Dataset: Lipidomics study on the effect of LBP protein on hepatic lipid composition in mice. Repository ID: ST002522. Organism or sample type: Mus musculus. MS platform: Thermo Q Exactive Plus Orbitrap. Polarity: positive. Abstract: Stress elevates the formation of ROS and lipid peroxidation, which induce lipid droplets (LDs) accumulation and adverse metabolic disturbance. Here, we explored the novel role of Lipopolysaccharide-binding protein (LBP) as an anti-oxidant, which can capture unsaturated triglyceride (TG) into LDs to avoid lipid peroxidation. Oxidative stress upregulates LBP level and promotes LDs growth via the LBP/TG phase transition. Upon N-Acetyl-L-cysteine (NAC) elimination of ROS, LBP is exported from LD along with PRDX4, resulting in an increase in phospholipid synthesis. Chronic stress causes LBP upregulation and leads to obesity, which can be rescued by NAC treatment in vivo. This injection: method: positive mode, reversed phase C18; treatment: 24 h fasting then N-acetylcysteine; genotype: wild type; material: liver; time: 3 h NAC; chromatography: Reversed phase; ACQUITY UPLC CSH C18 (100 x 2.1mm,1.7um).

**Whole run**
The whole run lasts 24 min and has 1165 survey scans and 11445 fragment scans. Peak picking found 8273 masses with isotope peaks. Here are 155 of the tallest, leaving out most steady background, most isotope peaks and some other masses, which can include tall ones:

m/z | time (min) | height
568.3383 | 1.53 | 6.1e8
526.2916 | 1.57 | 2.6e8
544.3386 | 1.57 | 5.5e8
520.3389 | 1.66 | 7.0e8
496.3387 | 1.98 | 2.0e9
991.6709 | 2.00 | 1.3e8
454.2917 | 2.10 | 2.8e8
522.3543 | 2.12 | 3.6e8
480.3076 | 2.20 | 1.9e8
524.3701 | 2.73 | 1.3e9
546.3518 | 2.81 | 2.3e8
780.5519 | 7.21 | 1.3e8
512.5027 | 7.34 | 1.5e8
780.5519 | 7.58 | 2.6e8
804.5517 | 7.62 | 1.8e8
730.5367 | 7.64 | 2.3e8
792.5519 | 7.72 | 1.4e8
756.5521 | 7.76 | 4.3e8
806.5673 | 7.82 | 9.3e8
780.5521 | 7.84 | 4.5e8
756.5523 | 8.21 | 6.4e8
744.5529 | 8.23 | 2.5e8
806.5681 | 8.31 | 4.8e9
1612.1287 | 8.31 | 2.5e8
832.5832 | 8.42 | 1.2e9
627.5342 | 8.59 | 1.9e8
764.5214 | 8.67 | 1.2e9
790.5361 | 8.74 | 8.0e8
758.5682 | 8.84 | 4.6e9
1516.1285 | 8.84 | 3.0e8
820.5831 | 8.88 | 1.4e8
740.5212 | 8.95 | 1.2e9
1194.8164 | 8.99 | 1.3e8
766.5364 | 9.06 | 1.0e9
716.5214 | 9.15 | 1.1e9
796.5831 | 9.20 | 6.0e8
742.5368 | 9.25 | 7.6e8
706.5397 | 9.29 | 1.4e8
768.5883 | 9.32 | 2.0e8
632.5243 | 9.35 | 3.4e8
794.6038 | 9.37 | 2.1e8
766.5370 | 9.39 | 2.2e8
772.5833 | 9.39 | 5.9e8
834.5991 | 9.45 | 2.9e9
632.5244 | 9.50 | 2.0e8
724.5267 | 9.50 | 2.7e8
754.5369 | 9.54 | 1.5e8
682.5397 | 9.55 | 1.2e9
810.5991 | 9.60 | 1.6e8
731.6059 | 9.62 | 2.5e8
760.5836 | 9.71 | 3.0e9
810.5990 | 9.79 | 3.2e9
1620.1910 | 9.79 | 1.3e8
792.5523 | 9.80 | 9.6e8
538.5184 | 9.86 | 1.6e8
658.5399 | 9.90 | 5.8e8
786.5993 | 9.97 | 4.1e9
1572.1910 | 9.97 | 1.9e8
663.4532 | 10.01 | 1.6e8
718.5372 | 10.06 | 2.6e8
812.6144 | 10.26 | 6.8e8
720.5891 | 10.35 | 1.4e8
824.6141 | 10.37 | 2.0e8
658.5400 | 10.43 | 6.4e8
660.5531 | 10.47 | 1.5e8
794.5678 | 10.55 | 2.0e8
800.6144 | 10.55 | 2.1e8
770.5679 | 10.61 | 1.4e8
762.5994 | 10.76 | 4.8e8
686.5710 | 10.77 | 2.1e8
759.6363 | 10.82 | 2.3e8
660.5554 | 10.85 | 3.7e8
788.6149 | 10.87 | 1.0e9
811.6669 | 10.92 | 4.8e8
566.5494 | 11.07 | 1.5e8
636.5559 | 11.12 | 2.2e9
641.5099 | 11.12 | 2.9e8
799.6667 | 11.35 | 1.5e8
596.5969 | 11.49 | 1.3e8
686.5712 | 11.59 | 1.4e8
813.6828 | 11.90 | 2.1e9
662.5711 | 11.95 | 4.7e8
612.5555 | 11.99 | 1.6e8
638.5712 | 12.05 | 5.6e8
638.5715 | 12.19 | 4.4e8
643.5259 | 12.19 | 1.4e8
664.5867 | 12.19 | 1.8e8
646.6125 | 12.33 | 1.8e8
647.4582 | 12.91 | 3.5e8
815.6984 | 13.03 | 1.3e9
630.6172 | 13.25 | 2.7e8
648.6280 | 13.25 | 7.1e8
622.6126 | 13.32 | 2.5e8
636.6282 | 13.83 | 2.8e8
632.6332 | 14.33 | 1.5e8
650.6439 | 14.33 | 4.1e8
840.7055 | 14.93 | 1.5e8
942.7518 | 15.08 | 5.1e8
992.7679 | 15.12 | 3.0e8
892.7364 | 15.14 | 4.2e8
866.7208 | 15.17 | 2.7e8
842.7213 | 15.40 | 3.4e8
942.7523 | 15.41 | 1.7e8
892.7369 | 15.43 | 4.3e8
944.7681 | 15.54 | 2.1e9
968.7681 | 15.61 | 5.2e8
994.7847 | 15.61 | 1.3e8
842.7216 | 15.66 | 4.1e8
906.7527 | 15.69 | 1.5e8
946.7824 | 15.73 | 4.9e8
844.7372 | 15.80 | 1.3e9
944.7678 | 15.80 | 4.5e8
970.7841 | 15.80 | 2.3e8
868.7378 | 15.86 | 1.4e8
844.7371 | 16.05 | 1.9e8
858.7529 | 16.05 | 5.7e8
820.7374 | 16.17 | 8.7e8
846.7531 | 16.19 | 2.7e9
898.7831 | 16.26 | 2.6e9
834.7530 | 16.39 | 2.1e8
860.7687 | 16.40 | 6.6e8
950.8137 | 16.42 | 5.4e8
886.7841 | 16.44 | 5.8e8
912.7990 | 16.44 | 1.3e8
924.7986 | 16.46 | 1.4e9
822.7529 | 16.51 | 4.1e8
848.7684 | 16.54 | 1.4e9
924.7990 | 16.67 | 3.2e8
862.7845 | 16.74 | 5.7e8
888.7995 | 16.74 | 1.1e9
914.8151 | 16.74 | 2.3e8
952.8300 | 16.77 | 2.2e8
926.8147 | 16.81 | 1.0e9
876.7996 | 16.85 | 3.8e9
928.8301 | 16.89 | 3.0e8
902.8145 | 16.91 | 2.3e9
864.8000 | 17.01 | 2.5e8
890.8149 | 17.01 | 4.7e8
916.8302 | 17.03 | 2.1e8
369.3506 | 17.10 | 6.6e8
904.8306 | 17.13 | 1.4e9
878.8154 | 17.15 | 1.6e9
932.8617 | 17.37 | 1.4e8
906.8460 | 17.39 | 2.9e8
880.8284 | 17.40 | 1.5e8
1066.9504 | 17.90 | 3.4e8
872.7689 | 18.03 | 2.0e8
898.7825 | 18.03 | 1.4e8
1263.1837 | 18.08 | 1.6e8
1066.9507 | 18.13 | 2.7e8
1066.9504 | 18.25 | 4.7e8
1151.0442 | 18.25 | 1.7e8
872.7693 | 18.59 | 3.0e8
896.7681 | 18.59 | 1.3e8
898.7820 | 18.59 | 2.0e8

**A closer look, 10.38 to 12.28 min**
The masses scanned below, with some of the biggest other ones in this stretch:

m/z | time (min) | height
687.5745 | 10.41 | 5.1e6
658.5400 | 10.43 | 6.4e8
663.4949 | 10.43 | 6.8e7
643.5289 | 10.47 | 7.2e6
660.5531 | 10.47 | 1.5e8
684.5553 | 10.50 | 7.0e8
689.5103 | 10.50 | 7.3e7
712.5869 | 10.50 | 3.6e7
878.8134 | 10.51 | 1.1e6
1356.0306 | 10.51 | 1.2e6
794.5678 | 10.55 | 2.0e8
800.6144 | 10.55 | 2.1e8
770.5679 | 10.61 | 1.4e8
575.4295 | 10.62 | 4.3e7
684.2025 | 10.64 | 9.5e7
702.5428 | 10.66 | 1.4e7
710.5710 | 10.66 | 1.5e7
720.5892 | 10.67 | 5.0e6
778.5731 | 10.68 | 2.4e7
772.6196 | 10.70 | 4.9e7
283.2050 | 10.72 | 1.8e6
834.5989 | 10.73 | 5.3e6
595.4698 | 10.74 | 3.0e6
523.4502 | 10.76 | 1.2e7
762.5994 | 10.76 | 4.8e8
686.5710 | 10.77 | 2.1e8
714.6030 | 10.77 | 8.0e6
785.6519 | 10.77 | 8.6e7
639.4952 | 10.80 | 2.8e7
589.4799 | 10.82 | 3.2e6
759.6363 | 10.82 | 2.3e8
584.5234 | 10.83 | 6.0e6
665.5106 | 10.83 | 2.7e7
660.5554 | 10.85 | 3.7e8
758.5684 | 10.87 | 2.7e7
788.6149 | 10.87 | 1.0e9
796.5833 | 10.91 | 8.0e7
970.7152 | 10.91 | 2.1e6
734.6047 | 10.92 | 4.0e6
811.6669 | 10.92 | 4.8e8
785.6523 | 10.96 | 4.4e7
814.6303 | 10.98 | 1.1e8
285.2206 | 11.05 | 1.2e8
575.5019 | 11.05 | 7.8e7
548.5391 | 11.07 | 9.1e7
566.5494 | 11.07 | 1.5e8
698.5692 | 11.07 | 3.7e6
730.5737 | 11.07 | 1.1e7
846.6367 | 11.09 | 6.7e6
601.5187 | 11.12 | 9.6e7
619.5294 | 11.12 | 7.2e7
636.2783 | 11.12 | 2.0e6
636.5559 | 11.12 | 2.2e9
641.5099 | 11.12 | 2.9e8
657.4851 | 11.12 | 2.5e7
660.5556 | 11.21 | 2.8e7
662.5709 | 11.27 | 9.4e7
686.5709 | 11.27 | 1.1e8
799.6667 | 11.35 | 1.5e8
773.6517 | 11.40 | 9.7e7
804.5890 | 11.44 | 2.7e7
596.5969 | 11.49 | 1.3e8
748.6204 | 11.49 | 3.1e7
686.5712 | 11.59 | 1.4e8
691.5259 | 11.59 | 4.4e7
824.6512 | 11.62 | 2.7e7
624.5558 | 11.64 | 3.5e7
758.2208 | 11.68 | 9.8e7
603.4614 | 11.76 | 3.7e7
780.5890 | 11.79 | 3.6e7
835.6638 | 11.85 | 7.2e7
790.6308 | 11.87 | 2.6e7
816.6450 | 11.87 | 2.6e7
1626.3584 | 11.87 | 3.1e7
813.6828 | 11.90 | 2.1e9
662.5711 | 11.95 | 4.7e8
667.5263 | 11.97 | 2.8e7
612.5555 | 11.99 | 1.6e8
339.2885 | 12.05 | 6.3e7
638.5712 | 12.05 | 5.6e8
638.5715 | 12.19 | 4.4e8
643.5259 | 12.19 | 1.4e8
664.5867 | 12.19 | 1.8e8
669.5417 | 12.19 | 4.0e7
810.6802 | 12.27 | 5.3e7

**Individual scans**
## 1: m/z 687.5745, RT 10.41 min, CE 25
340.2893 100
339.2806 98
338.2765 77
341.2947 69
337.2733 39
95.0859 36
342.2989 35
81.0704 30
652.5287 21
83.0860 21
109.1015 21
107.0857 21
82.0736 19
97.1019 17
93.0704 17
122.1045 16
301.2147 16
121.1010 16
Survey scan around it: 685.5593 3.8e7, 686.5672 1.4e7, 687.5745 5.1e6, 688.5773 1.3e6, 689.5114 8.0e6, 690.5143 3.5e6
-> Fragments with one fitting formula: 121.1010 C9H13+, 109.1015 C8H13+, 107.0857 C8H11+, 97.1019 C7H13+, 95.0859 C7H11+, 93.0704 C7H9+, 83.0860 C6H11+, 81.0704 C6H9+.

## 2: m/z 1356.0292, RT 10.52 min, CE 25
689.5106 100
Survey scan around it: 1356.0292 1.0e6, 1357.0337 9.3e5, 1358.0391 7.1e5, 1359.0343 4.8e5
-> The ion is C86H140NaO10+. Another ion of the same compound would help confirm this. Much of the strong signal is not assigned to this ion.

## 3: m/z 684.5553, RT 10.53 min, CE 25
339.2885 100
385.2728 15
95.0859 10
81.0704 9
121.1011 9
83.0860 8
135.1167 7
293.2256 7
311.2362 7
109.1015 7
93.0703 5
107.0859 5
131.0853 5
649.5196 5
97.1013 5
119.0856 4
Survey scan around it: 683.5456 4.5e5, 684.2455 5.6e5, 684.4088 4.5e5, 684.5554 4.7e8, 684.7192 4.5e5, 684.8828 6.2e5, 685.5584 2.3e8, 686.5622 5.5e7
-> DG 18:1_22:6, C43H70O5, [M+NH4]+; diacylglycerol by its class-specific fragments. Chain lengths come from the fragments; sn-positions and double-bond positions are open.
Peaks:
  649.5196: C43H69O4+ (loss of H2O + NH3)
  385.2728: C25H37O3+
  339.2885: C21H39O3+
  311.2362: C22H31O+
  135.1167: C10H15+
  131.0853: C10H11+
  121.1011: C9H13+
  119.0856: C9H11+
  109.1015: C8H13+
  107.0859: C8H11+
  97.1013: C7H13+
  95.0859: C7H11+
  93.0703: C7H9+
  83.0860: C6H11+
  81.0704: C6H9+

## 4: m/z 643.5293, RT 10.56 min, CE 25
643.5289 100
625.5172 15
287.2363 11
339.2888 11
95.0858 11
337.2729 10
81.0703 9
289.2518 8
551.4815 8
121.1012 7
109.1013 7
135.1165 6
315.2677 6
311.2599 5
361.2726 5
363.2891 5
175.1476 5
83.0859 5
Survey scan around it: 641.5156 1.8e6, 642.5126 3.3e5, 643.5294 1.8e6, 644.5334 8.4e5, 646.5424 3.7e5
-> Best ion formula, uncertain: C41H71O5+. (p = 0.68).
Peaks:
  643.5289: C41H71O5+ (precursor)
  551.4815: C38H63O2+ (loss of C3H8O3)
  363.2891: C23H39O3+
  339.2888: C21H39O3+
  337.2729: C21H37O3+
  315.2677: C22H35O+
  311.2599: C19H35O3+
  287.2363: C20H31O+
  175.1476: C13H19+
  135.1165: C10H15+
  121.1012: C9H13+
  109.1013: C8H13+
  95.0858: C7H11+
  83.0859: C6H11+
  81.0703: C6H9+

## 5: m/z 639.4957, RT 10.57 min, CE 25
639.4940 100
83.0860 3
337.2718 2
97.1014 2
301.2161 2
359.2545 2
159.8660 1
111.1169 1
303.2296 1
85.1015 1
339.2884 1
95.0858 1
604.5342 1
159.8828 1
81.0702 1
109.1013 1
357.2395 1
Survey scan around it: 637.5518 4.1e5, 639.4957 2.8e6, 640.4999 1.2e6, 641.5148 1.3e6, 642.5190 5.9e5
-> Best ion formula, uncertain: C39H68NaO5+.
Peaks:
  639.4940: C39H68NaO5+ (precursor)
  357.2395: C21H34NaO3+
  339.2884: C19H40NaO3+
  337.2718: C19H38NaO3+
  303.2296: C18H32NaO2+
  301.2161: C20H29O2+
  111.1169: C8H15+
  109.1013: C8H13+
  97.1014: C7H13+
  95.0858: C7H11+
  85.1015: C6H13+
  83.0860: C6H11+
  81.0702: C6H9+

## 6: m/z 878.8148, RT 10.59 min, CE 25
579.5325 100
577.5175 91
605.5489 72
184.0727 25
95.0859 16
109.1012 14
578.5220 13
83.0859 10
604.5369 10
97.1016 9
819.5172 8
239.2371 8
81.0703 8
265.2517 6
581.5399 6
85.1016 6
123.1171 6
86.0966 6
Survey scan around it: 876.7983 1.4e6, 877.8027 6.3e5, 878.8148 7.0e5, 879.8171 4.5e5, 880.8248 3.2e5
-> [M+NH4]+ of TG 52:1, C55H104O6 (rule-based lipid annotation). Sum composition; the individual chains are not resolved.
Peaks:
  605.5489: C39H73O4+
  239.2371: C16H31O+
  123.1171: C9H15+
  109.1012: C8H13+
  97.1016: C7H13+
  95.0859: C7H11+
  85.1016: C6H13+
  83.0859: C6H11+
  81.0703: C6H9+

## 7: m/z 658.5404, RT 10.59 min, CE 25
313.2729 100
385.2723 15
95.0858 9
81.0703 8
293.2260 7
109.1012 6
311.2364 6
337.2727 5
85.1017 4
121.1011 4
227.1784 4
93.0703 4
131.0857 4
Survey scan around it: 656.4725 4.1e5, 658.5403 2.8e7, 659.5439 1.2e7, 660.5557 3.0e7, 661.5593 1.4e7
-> The ion is C41H72NO5+.

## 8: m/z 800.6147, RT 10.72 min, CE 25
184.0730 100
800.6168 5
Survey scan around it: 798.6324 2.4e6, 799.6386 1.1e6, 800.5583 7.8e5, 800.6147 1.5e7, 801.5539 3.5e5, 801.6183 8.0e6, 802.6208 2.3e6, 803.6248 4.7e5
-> Likely formula C45H86NO8P ([M+H]+, ion C45H87NO8P+). (p = 0.98). Class: Glycerophospholipids.
Peaks:
  800.6168: C45H87NO8P+ (precursor)
  184.0730: C5H15NO4P+

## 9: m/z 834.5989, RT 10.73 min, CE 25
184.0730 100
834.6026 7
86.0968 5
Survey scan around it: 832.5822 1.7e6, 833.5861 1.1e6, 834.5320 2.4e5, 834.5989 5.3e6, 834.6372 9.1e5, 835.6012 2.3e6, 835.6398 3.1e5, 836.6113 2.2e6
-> [M+H]+ of PC 40:6, C48H84NO8P. (p = 0.97).
Peaks:
  834.6026: C48H85NO8P+ (precursor)
  184.0730: C5H15NO4P+
  86.0968: C5H12N+

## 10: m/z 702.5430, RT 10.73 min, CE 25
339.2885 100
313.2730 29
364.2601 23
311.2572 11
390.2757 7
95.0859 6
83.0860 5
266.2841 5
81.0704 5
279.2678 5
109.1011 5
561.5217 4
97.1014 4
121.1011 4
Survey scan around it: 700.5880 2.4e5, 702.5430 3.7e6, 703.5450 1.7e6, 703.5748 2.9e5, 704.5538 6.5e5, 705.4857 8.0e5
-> The ion is C39H77NO7P+. (p = 0.99).
Peaks:
  364.2601: C22H36O4+•
  339.2885: C21H39O3+
  313.2730: C19H37O3+
  279.2678: C19H35O+
  266.2841: C18H36N+
  121.1011: C9H13+
  109.1011: C8H13+
  97.1014: C7H13+
  95.0859: C7H11+
  83.0860: C6H11+
  81.0704: C6H9+

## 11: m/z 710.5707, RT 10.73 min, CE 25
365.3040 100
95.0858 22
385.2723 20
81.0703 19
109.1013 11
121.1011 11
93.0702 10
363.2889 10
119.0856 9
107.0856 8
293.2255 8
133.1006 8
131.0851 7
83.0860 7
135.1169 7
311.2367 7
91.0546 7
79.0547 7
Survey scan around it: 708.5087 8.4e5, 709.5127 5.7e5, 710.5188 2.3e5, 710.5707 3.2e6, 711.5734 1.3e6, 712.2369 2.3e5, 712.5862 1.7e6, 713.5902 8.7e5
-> [M+NH4]+ of DG 20:2_22:6, C45H72O5 (rule-based lipid annotation). Chain lengths come from the fragments; sn-positions and double-bond positions are open.
Peaks:
  363.2889: C23H39O3+
  311.2367: C22H31O+
  135.1169: C10H15+
  133.1006: C10H13+
  131.0851: C10H11+
  121.1011: C9H13+
  119.0856: C9H11+
  109.1013: C8H13+
  107.0856: C8H11+
  95.0858: C7H11+
  93.0702: C7H9+
  91.0546: C7H7+
  83.0860: C6H11+
  81.0703: C6H9+
  79.0547: C6H7+

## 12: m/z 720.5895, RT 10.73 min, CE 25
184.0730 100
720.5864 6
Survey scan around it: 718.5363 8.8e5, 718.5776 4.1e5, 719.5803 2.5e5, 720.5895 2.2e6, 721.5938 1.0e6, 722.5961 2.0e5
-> Level 3: PC O-32:0 | C40H82NO7P | [M+H]+.
Peaks:
  720.5864: C40H83NO7P+ (precursor)
  184.0730: C5H15NO4P+

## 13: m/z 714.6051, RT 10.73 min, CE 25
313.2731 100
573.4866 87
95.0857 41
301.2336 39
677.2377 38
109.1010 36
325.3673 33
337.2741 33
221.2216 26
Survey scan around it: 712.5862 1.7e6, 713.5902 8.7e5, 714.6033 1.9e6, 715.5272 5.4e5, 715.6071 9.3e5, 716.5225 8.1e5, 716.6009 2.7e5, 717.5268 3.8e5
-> Best ion formula, uncertain: C45H80NO5+.
Peaks:
  573.4866: C37H65O4+ (loss of C8H15NO)
  337.2741: C21H37O3+
  313.2731: C19H37O3+
  109.1010: C8H13+
  95.0857: C7H11+

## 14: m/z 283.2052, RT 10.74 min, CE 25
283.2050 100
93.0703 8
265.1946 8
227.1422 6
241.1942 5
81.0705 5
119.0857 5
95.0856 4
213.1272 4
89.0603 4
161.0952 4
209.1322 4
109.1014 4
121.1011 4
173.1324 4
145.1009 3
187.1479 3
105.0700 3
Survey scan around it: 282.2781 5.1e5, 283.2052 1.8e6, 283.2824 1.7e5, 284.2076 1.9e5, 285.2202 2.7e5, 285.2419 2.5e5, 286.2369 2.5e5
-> The ion is C20H27O+. (p = 1.00).
Peaks:
  283.2050: C20H27O+ (precursor)
  265.1946: C20H25+ (loss of H2O)
  213.1272: C15H17O+ (loss of C5H10)
  209.1322: C16H17+ (loss of C4H10O)
  187.1479: C14H19+ (loss of C6H8O)
  173.1324: C13H17+ (loss of C7H10O)
  145.1009: C11H13+ (loss of C9H14O)
  121.1011: C9H13+ (loss of C11H14O)
  119.0857: C9H11+ (loss of C11H16O)
  109.1014: C8H13+ (loss of C12H14O)
  105.0700: C8H9+ (loss of C12H18O)
  95.0856: C7H11+ (loss of C13H16O)
  93.0703: C7H9+ (loss of C13H18O)
  81.0705: C6H9+
Structure candidates, most likely first:
  CC1=CC(=O)CC(C)=CCC(=O)C(C)=CC2C(CC1)C2(C)C as [M+H-H2O]+, p=7%
  3,4-didehydroretinal, CC(C=CC=C(C)C=CC1=C(C)C=CCC1(C)C)=CC=O as [M+H]+, p=5%
  4-hydroxyretinal, CC(C=CC=C(C)C=CC1=C(C)C(O)CCC1(C)C)=CC=O as [M+H-H2O]+, p=5%
  CC1=CC(=O)C(O)C(C)=CC(CO)C(C)CC2C=C(C)C2CC1 as [M+H-2H2O]+, p=5%
  not listed, p=78%

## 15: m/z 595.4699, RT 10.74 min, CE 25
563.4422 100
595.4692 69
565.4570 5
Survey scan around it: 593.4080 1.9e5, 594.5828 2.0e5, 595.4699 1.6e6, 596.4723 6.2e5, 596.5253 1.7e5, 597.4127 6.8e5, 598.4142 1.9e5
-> Tentative formulas, best first: C32H68O7P+ 0.15.

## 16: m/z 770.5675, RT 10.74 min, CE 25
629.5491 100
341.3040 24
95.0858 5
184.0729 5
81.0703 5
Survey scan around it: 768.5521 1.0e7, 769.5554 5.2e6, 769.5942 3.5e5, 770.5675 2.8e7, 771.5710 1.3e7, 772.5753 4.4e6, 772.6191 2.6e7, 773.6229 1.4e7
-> Lipid: PE 38:3 (C43H80NO8P, [M+H]+). Sum composition; the individual chains are not resolved.
Peaks:
  629.5491: C41H73O4+ (loss of C2H8NO4P)
  95.0858: C7H11+
  81.0703: C6H9+

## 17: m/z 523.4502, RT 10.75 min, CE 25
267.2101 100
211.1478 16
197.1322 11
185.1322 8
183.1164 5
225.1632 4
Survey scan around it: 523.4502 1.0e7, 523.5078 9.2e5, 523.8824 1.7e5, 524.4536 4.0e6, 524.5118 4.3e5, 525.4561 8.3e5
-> The ion is C36H59O2+. (p = 0.96).
Peaks:
  267.2101: C20H27+
  211.1478: C16H19+
  197.1322: C15H17+
  185.1322: C14H17+
  183.1164: C14H15+

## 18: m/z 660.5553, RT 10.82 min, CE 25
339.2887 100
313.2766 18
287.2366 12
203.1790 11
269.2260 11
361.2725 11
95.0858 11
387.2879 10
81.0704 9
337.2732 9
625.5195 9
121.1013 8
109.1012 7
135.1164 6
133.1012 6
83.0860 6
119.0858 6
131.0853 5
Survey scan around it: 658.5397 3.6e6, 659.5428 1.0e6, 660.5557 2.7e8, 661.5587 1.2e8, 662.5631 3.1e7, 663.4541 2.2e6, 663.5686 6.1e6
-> Fragments are those of a diacylglycerol. Mass fits DG 38:5, C41H70O5, as [M+NH4]+.
Peaks:
  625.5195: C41H69O4+ (loss of H2O + NH3)
  339.2887: C21H39O3+
  337.2732: C21H37O3+
  313.2766: C22H35N+•
  287.2366: C20H31O+
  269.2260: C20H29+
  203.1790: C15H23+
  135.1164: C10H15+
  133.1012: C10H13+
  131.0853: C10H11+
  121.1013: C9H13+
  119.0858: C9H11+
  109.1012: C8H13+
  95.0858: C7H11+
  83.0860: C6H11+
  81.0704: C6H9+

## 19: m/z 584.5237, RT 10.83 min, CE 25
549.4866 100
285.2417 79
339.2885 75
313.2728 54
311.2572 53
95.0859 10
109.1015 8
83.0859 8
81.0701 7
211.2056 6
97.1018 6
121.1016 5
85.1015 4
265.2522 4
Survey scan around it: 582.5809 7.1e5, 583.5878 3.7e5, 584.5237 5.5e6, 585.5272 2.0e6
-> Lipid: DG 32:1 (C35H66O5, [M+NH4]+). Only the total of carbons and double bonds is known.
Peaks:
  549.4866: C35H65O4+ (loss of H2O + NH3)
  339.2885: C21H39O3+
  285.2417: C17H33O3+
  265.2522: C18H33O+
  211.2056: C14H27O+
  121.1016: C9H13+
  109.1015: C8H13+
  97.1018: C7H13+
  95.0859: C7H11+
  85.1015: C6H13+
  83.0859: C6H11+
  81.0701: C6H9+

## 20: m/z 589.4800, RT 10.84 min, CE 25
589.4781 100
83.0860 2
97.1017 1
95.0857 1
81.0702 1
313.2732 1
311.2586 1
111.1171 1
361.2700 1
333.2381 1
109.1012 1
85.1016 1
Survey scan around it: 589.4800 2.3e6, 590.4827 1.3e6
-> Appears at about the same time as scan 19, and the two masses fit one molecule, C35H66O5, as [M+NH4]+ there and [M+Na]+ here. The ion is then C35H66NaO5+.
Peaks:
  589.4781: C35H66NaO5+ (precursor)
  313.2732: C19H37O3+
  311.2586: C19H35O3+
  111.1171: C8H15+
  109.1012: C8H13+
  97.1017: C7H13+
  95.0857: C7H11+
  85.1016: C6H13+
  83.0860: C6H11+
  81.0702: C6H9+

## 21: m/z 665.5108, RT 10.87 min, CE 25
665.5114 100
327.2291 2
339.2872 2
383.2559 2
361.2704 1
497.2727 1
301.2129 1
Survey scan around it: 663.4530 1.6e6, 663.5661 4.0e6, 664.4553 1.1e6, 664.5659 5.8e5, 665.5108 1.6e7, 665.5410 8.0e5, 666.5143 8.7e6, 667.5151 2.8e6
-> Comes out with scan 18, and the two masses fit one molecule, C41H70O5, as [M+NH4]+ there and [M+Na]+ here. The ion is then C41H70NaO5+.
Peaks:
  665.5114: C41H70NaO5+ (precursor)
  383.2559: C23H36NaO3+
  339.2872: C19H40NaO3+
  327.2291: C20H32NaO2+

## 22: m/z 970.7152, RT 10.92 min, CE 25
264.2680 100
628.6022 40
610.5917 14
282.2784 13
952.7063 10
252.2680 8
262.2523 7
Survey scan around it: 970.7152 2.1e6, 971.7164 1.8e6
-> Likely formula C54H99NO13 ([M+H]+, ion C54H100NO13+). (p = 0.96).
Peaks:
  952.7063: C54H98NO12+ (loss of H2O)
  628.6022: C42H78NO2+
  610.5917: C42H76NO+
  264.2680: C18H34N+
  262.2523: C18H32N+
  252.2680: C17H34N+

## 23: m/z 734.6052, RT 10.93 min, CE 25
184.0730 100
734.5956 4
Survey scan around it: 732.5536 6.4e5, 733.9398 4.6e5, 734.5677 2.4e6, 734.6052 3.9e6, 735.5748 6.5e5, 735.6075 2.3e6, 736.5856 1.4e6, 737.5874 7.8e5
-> Likely formula C41H84NO7P ([M+H]+, ion C41H85NO7P+). (p = 0.99).
Peaks:
  184.0730: C5H15NO4P+

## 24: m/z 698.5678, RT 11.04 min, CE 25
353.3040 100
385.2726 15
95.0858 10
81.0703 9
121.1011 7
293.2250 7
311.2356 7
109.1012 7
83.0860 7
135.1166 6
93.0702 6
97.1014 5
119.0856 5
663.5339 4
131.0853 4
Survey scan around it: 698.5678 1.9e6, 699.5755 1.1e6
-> Level 3: DG 19:1_22:6 | C44H72O5 | [M+NH4]+.
Peaks:
  663.5339: C44H71O4+ (loss of H2O + NH3)
  135.1166: C10H15+
  131.0853: C10H11+
  121.1011: C9H13+
  119.0856: C9H11+
  109.1012: C8H13+
  97.1014: C7H13+
  95.0858: C7H11+
  93.0702: C7H9+
  83.0860: C6H11+
  81.0703: C6H9+

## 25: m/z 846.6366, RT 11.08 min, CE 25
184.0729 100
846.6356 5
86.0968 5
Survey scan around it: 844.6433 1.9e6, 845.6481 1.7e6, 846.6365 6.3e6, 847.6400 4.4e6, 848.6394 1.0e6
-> Likely formula C50H88NO7P ([M+H]+, ion C50H89NO7P+). (p = 0.99).
Peaks:
  846.6356: C50H89NO7P+ (precursor)
  184.0729: C5H15NO4P+
  86.0968: C5H12N+

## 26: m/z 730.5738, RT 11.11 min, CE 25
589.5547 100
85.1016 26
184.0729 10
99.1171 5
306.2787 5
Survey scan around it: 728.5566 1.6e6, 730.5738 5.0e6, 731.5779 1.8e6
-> The ion is C41H81NO7P+. (p = 0.98).
Peaks:
  589.5547: C39H73O3+ (loss of C2H8NO4P)
  306.2787: C20H36NO+
  184.0729: C5H15NO4P+
  99.1171: C7H15+
  85.1016: C6H13+

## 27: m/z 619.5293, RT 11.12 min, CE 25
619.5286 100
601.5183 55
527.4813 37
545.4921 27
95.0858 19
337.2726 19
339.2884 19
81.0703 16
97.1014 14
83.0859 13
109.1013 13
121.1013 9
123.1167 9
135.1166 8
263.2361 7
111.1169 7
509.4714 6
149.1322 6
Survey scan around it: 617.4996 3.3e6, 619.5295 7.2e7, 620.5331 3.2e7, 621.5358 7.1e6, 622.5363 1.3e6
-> Likely formula C39H70O5 ([M+H]+, ion C39H71O5+). (p = 0.97). Class: Glycerolipids.
Peaks:
  619.5286: C39H71O5+ (precursor)
  601.5183: C39H69O4+ (loss of H2O)
  545.4921: C36H65O3+ (loss of C3H6O2)
  527.4813: C36H63O2+ (loss of C3H8O3)
  509.4714: C36H61O+
  149.1322: C11H17+
  135.1166: C10H15+
  123.1167: C9H15+
  121.1013: C9H13+
  111.1169: C8H15+
  109.1013: C8H13+
  97.1014: C7H13+
  95.0858: C7H11+
  83.0859: C6H11+
  81.0703: C6H9+

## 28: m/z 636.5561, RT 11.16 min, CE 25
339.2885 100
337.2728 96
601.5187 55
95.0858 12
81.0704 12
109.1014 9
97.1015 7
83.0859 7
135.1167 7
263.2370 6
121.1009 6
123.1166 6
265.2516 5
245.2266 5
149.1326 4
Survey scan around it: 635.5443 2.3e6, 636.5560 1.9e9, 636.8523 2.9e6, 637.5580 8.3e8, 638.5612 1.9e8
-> Comes out with scan 27, and together they fit one molecule, C39H70O5, as [M+H]+ there and [M+NH4]+ here. [M+NH4]+ of DG 18:1_18:2, C39H70O5 (rule-based lipid annotation). Chain lengths come from the fragments; sn-positions and double-bond positions are open.
Peaks:
  601.5187: C39H69O4+ (loss of H2O + NH3)
  339.2885: C21H39O3+
  263.2370: C18H31O+
  245.2266: C18H29+
  149.1326: C11H17+
  135.1167: C10H15+
  123.1166: C9H15+
  121.1009: C9H13+
  109.1014: C8H13+
  97.1015: C7H13+
  95.0858: C7H11+
  83.0859: C6H11+
  81.0704: C6H9+

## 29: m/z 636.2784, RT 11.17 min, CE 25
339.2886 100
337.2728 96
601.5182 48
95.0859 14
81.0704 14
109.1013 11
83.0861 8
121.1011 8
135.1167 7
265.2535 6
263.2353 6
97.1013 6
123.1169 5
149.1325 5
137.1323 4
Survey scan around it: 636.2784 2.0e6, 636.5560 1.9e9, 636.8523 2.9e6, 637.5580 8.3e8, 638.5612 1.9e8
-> Fragments with one fitting formula: 149.1325 C11H17+, 135.1167 C10H15+, 123.1169 C9H15+, 121.1011 C9H13+, 109.1013 C8H13+, 97.1013 C7H13+, 95.0859 C7H11+, 83.0861 C6H11+, 81.0704 C6H9+. The spectrum may be mixed.

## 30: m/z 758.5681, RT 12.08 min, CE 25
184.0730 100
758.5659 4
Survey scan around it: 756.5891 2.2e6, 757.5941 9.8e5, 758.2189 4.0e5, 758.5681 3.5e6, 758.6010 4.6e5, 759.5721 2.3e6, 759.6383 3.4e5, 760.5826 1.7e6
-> [M+H]+ of PC 34:2, C42H80NO8P (rule-based lipid annotation).
Peaks:
  758.5659: C42H81NO8P+ (precursor)
  184.0730: C5H15NO4P+

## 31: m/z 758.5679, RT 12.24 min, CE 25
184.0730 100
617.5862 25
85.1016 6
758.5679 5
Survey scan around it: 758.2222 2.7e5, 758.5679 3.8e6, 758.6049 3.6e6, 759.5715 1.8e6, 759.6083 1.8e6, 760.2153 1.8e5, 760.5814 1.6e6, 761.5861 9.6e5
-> Likely formula C42H80NO8P ([M+H]+, ion C42H81NO8P+). (p = 0.98). Class: Glycerophospholipids.
Peaks:
  758.5679: C42H81NO8P+ (precursor)
  617.5862: C41H77O3+ (loss of CH4NO5P)
  184.0730: C5H15NO4P+
  85.1016: C6H13+

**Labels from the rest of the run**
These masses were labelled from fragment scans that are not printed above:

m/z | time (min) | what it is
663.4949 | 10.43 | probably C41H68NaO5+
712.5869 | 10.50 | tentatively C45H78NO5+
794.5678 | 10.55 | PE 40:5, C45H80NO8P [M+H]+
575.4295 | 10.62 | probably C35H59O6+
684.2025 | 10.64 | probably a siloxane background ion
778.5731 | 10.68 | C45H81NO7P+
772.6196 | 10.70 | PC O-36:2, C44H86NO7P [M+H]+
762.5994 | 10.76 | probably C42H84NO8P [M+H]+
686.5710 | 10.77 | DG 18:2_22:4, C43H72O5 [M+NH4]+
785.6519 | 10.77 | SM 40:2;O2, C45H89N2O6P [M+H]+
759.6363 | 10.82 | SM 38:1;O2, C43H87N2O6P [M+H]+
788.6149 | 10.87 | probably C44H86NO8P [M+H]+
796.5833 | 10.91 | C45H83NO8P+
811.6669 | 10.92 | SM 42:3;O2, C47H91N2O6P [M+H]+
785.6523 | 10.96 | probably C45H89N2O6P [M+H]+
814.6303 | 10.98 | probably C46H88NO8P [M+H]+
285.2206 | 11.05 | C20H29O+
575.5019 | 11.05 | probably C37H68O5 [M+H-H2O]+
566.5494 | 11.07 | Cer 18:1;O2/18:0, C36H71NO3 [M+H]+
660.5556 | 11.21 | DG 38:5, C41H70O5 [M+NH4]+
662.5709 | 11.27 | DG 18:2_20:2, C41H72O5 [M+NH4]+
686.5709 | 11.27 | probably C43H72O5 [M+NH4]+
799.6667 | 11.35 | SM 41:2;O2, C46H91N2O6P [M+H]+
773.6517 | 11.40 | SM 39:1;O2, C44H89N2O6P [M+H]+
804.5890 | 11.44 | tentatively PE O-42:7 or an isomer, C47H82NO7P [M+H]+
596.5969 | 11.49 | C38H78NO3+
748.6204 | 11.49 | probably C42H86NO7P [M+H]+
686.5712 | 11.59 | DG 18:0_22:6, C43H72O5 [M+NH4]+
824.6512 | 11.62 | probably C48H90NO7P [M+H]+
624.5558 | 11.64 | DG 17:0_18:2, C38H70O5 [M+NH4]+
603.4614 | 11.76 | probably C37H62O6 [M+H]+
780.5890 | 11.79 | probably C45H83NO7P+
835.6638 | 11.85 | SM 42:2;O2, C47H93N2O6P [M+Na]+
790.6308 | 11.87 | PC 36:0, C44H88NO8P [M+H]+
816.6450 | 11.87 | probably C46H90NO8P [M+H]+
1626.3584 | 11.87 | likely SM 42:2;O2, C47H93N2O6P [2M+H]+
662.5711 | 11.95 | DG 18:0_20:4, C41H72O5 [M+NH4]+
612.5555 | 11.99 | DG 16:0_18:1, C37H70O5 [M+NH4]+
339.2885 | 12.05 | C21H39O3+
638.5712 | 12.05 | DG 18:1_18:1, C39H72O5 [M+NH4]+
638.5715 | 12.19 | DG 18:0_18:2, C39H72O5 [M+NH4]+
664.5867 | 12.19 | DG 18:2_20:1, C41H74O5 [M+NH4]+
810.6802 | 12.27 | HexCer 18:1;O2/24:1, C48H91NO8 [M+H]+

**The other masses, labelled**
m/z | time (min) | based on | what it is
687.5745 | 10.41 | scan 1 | unknown
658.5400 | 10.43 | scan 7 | probably C41H72NO5+
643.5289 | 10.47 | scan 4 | tentatively C41H71O5+
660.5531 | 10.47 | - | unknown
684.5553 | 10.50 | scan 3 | DG 18:1_22:6, C43H70O5 [M+NH4]+
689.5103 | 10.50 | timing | probably [M+Na]+ of the molecule that gives 684.5553 (DG 18:1_22:6)
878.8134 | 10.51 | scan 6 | TG 52:1, C55H104O6 [M+NH4]+
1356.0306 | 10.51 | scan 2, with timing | probably [2M+Na]+ of the molecule that gives 684.5553 (DG 18:1_22:6)
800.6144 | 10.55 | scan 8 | probably C45H86NO8P [M+H]+
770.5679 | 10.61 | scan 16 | PE 38:3, C43H80NO8P [M+H]+
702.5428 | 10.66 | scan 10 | C39H77NO7P+
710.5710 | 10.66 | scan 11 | DG 20:2_22:6, C45H72O5 [M+NH4]+
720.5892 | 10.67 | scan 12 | PC O-32:0, C40H82NO7P [M+H]+
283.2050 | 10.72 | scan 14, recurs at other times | C20H27O+ (perhaps background, or a peak's tail)
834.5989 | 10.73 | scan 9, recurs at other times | PC 40:6, C48H84NO8P [M+H]+ (perhaps background, or a peak's tail)
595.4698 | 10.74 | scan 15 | unknown
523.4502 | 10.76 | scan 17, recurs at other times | C36H59O2+ (perhaps background, or a peak's tail)
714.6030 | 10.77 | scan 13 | tentatively C45H80NO5+
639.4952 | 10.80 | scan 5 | tentatively C39H68NaO5+
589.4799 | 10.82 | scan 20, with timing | probably [M+Na]+ of the molecule that gives 584.5234 (DG 32:1)
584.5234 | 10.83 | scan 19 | DG 32:1, C35H66O5 [M+NH4]+
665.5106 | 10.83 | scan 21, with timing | probably [M+Na]+ of the molecule that gives 660.5554 (DG 38:5)
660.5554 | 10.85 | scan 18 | DG 38:5, C41H70O5 [M+NH4]+
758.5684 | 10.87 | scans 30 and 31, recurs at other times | PC 34:2, C42H80NO8P [M+H]+ (perhaps background, or a peak's tail)
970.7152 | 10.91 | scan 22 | probably C54H99NO13 [M+H]+
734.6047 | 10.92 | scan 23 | probably C41H84NO7P [M+H]+
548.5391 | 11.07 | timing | probably [M+H-H2O]+ of the molecule that gives 566.5494 (Cer 18:1;O2/18:0)
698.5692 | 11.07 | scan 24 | DG 19:1_22:6, C44H72O5 [M+NH4]+
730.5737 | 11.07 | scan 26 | C41H81NO7P+
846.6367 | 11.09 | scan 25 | probably C50H88NO7P [M+H]+
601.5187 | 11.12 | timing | probably [M+H-H2O]+ of the molecule that gives 636.5559 (DG 18:1_18:2)
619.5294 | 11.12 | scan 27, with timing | probably [M+H]+ of the molecule that gives 636.5559 (DG 18:1_18:2)
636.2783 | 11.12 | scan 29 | unknown
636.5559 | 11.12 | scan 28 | DG 18:1_18:2, C39H70O5 [M+NH4]+
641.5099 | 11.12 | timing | probably [M+Na]+ of the molecule that gives 636.5559 (DG 18:1_18:2)
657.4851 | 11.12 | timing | probably [M+K]+ of the molecule that gives 636.5559 (DG 18:1_18:2)
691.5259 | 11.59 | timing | probably [M+Na]+ of the molecule that gives 686.5712 (DG 18:0_22:6)
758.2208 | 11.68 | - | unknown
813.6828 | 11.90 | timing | probably [M+H]+ of the molecule that gives 1626.3584 (likely SM 42:2;O2)
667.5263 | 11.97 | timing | probably [M+Na]+ of the molecule that gives 662.5711 (DG 18:0_20:4)
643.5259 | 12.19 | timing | probably [M+Na]+ of the molecule that gives 638.5715 (DG 18:0_18:2)
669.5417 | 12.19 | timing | probably [M+Na]+ of the molecule that gives 664.5867 (DG 18:2_20:1)

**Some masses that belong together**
- At 10.50 min, 3 masses probably come from one molecule, DG 18:1_22:6 (C43H70O5): 684.5553 [M+NH4]+, 689.5103 [M+Na]+ and 1356.0306 [2M+Na]+.
- At 10.83 min, 2 masses probably come from one molecule, DG 32:1 (C35H66O5): 584.5234 [M+NH4]+ and 589.4799 [M+Na]+.
- At 10.85 min, 2 masses probably come from one molecule, DG 38:5 (C41H70O5): 660.5554 [M+NH4]+ and 665.5106 [M+Na]+.
- At 11.07 min, 2 masses probably come from one molecule, Cer 18:1;O2/18:0 (C36H71NO3): 566.5494 [M+H]+ and 548.5391 [M+H-H2O]+.
- At 11.12 min, 5 masses probably come from one molecule, DG 18:1_18:2 (C39H70O5): 636.5559 [M+NH4]+, 619.5294 [M+H]+, 641.5099 [M+Na]+, 657.4851 [M+K]+ and 601.5187 [M+H-H2O]+.
- At 11.59 min, 2 masses probably come from one molecule, DG 18:0_22:6 (C43H72O5): 686.5712 [M+NH4]+ and 691.5259 [M+Na]+.
- At 11.87 min, 2 masses probably come from one molecule, likely SM 42:2;O2 (C47H93N2O6P): 1626.3584 [2M+H]+ and 813.6828 [M+H]+.
- At 11.95 min, 2 masses probably come from one molecule, DG 18:0_20:4 (C41H72O5): 662.5711 [M+NH4]+ and 667.5263 [M+Na]+.
- At 12.19 min, 2 masses probably come from one molecule, DG 18:0_18:2 (C39H72O5): 638.5715 [M+NH4]+ and 643.5259 [M+Na]+.
- At 12.19 min, 2 masses probably come from one molecule, DG 18:2_20:1 (C41H74O5): 664.5867 [M+NH4]+ and 669.5417 [M+Na]+.